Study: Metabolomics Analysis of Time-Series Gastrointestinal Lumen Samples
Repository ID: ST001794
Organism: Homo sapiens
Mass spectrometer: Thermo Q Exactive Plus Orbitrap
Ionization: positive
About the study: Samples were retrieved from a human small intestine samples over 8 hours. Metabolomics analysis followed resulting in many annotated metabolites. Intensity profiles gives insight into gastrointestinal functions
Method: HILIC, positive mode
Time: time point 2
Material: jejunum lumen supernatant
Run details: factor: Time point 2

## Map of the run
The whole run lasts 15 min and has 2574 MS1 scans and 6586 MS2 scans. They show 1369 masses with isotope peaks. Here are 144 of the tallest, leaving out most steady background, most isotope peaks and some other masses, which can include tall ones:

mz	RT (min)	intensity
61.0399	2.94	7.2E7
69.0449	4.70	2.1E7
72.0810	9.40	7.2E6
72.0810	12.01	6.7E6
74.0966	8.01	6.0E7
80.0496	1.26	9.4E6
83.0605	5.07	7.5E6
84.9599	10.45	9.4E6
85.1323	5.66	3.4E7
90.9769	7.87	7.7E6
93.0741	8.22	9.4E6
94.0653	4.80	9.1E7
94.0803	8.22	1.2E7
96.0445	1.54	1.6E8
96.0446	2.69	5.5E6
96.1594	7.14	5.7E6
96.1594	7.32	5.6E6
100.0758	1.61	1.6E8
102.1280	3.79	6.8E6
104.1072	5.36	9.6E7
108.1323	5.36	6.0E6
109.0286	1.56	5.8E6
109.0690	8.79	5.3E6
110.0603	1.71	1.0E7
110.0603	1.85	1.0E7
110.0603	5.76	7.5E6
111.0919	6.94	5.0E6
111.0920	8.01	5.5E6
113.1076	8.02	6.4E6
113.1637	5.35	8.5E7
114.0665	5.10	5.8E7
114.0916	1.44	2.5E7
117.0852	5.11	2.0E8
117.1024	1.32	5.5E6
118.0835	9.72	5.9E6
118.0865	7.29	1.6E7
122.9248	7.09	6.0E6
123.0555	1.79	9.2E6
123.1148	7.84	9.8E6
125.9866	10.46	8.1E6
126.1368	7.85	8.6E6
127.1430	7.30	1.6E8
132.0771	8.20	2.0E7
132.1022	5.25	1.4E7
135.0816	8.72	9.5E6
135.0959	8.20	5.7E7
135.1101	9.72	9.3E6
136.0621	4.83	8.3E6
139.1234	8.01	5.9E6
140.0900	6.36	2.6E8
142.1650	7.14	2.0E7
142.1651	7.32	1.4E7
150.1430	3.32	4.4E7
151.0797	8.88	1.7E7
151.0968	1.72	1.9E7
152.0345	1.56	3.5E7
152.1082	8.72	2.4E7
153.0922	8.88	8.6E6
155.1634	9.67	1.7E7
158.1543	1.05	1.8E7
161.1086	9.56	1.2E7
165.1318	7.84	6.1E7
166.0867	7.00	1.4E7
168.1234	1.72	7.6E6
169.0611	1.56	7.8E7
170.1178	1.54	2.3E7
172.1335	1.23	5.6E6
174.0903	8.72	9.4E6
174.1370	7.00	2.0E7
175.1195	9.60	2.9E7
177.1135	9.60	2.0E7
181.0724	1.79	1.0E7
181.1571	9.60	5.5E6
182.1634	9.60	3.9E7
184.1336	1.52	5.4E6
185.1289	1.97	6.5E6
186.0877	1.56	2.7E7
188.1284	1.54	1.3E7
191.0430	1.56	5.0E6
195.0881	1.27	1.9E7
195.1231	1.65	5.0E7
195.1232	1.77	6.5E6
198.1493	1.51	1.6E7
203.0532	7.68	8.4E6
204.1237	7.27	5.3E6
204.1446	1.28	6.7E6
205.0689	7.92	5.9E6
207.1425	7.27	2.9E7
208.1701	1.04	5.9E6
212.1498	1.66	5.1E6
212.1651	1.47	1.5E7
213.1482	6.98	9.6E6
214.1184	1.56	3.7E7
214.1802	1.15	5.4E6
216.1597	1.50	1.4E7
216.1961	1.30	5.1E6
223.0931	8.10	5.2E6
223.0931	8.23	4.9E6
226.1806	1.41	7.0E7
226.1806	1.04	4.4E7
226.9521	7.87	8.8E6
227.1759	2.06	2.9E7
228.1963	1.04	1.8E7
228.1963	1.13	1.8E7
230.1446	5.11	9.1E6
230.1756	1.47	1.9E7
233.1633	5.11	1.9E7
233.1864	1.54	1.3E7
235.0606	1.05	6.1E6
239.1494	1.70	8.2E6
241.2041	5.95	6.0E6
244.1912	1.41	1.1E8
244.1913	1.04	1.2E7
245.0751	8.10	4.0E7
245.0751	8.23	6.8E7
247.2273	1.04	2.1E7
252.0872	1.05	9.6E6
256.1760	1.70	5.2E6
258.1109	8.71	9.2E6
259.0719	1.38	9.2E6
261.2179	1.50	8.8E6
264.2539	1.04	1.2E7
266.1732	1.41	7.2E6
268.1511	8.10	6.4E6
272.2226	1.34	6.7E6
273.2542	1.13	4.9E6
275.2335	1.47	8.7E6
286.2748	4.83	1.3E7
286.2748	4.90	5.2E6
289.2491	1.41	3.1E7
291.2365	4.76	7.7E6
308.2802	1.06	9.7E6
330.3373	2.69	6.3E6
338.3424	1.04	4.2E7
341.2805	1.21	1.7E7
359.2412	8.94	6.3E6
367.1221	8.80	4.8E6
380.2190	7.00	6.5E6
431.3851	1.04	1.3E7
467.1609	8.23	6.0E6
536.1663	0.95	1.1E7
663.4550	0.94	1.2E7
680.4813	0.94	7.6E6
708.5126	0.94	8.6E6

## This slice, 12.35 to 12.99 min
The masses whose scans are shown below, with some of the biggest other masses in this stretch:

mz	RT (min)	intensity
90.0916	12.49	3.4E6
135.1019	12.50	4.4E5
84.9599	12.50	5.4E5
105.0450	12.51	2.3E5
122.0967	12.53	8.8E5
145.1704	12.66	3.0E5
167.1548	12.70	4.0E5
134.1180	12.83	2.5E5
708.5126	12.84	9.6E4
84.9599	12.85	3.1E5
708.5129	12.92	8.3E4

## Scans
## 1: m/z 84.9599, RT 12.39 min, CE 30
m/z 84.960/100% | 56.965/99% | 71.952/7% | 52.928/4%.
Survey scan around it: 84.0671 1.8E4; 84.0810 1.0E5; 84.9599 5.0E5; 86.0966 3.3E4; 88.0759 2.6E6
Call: Likely inorganic or metal-containing ion. A better scan would help confirm this.

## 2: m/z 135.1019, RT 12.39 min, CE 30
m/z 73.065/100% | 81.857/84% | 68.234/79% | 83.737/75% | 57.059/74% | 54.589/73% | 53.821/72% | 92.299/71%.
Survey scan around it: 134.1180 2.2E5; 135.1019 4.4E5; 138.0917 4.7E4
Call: The ion is C6H15O3+. A better scan would help confirm this. Much of the strong signal is not assigned to this ion.

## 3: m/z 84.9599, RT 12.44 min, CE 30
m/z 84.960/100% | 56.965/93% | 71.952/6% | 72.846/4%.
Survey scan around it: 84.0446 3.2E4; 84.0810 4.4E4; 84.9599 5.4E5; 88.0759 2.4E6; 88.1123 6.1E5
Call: Likely inorganic or metal-containing ion. A better scan would help confirm this.

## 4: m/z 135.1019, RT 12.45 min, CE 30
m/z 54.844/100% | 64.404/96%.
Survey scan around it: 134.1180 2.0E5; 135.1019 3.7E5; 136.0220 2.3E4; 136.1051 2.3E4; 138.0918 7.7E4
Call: Best ion formula, uncertain: C6H15O3+. A better scan would help confirm this. Much of the strong signal is not assigned to this ion.

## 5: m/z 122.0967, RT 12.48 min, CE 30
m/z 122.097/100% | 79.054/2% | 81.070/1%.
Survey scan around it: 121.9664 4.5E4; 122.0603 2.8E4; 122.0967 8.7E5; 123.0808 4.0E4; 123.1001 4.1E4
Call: The ion is C8H12N+. A better scan would help confirm this.
Peak formulas, by exact mass:
122.097 C8H12N+ precursor
81.070 C6H9+ loss of C2H3N
79.054 C6H7+ loss of C2H5N

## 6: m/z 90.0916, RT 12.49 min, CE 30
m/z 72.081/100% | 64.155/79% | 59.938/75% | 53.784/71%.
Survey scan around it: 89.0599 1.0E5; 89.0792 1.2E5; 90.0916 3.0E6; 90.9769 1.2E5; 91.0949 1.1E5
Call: C4H12NO+; most likely C4H11NO as [M+H]+. No structure assigned. Much of the strong signal is not assigned to this ion.

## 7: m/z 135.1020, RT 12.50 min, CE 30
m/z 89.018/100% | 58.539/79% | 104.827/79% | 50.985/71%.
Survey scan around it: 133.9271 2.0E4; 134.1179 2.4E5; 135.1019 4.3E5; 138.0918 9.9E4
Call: The ion is C6H15O3+. A better scan would help confirm this. Much of the strong signal is not assigned to this ion.

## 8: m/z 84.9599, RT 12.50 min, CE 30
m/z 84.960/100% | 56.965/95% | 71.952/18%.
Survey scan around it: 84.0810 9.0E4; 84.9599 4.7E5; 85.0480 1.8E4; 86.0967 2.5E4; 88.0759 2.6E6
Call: Likely inorganic or metal-containing ion.

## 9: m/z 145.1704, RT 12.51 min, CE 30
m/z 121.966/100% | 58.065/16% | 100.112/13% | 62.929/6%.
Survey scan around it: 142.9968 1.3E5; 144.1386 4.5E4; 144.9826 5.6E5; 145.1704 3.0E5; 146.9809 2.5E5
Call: Best ion formula, uncertain: C8H21N2+. Much of the strong signal is not assigned to this ion. The spectrum may be mixed.

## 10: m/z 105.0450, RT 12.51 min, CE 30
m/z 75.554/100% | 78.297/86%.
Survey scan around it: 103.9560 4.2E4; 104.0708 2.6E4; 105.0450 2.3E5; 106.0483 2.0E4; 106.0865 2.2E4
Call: Best ion formula, uncertain: C6H5N2+. May be an in-source fragment. Much of the strong signal is not assigned to this ion.

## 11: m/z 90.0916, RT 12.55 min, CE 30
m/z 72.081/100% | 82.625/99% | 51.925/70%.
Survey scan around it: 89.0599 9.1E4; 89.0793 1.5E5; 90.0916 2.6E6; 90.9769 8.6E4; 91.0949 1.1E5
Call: The ion is C4H12NO+. A better scan would help confirm this.

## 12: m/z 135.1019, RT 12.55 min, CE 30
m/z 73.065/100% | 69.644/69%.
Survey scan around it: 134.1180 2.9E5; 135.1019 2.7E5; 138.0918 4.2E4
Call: C6H15O3+; most likely C6H14O3 as [M+H]+. No structure assigned. A better scan would help confirm this.
Possible structures for C6H14O3 [M+H]+ (probability):
2-(2-Ethoxyethoxy)ethanol, CCOCCOCCO 0.29
other 0.71
Peak formulas, by exact mass:
73.065 C4H9O+ loss of C2H6O2

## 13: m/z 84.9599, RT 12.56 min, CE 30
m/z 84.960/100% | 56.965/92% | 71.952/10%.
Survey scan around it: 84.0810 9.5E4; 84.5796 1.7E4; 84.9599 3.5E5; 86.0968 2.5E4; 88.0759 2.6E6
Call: Likely inorganic or metal-containing ion. A better scan would help confirm this.

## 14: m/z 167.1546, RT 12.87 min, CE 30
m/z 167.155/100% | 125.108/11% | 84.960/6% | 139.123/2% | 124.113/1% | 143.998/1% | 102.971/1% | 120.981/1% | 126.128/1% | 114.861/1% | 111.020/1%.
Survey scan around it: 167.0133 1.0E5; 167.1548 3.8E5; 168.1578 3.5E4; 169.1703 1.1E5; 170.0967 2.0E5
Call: The ion is C10H19N2+. A better scan would help confirm this.
Peak formulas, by exact mass:
167.155 C10H19N2+ precursor
139.123 C8H15N2+ loss of C2H4
126.128 C8H16N+ loss of C2H3N
125.108 C7H13N2+ loss of C3H6
124.113 C8H14N+ loss of C2H5N

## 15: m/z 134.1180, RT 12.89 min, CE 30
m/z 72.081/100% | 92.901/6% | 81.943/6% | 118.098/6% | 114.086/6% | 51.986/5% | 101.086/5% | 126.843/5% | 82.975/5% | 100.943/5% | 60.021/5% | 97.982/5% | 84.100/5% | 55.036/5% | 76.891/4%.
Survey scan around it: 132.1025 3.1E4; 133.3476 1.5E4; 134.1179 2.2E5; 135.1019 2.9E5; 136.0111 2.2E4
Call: C6H16NO2+; most likely C6H15NO2 as [M+H]+. No structure assigned.
Possible structures for C6H15NO2 [M+H]+ (probability):
2-(2-(Dimethylamino)ethoxy)ethanol, CN(C)CCOCCO 0.13
2-(3-amino-2-methylpropoxy)ethanol, CC(CN)COCCO 0.03
other 0.84
Peak formulas, by exact mass:
72.081 C4H10N+ loss of C2H6O2

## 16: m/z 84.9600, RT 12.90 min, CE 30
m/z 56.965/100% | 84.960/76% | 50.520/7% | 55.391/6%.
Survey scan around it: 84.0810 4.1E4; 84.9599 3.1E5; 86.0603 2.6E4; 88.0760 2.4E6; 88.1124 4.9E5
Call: Likely inorganic or metal-containing ion. A better scan would help confirm this.

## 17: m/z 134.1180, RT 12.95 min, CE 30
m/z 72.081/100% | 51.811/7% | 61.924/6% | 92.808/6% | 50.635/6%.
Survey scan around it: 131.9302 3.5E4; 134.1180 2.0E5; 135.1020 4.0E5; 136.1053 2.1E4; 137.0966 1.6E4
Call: C6H16NO2+; most likely C6H15NO2 as [M+H]+. No structure assigned. A better scan would help confirm this.
Possible structures for C6H15NO2 [M+H]+ (probability):
2-(2-(Dimethylamino)ethoxy)ethanol, CN(C)CCOCCO 0.10
other 0.90
Peak formulas, by exact mass:
72.081 C4H10N+ loss of C2H6O2

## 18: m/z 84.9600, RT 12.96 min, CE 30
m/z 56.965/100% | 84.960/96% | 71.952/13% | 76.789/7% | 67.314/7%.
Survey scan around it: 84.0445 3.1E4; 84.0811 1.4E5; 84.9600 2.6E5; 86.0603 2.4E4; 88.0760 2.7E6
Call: Likely inorganic or metal-containing ion. A better scan would help confirm this.

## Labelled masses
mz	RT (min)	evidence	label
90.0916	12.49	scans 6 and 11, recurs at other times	probably C4H11NO [M+H]+ (the spectrum may be mixed) (perhaps background, or a peak's tail)
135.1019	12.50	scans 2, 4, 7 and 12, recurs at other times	probably C6H14O3 [M+H]+ (perhaps background, or a peak's tail)
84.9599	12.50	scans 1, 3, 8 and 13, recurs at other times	probably an inorganic or metal-containing ion (perhaps background, or a peak's tail)
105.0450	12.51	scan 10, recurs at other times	tentatively C6H5N2+ (the spectrum may be mixed) (perhaps background, or a peak's tail)
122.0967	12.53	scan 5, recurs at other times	probably C8H12N+ (perhaps background, or a peak's tail)
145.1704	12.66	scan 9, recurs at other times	tentatively C8H21N2+ (the spectrum may be mixed) (perhaps background, or a peak's tail)
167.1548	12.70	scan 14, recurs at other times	probably C10H19N2+ (perhaps background, or a peak's tail)
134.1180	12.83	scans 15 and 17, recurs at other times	probably C6H15NO2 [M+H]+ (perhaps background, or a peak's tail)
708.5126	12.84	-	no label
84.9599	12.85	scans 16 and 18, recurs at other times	probably an inorganic or metal-containing ion (perhaps background, or a peak's tail)
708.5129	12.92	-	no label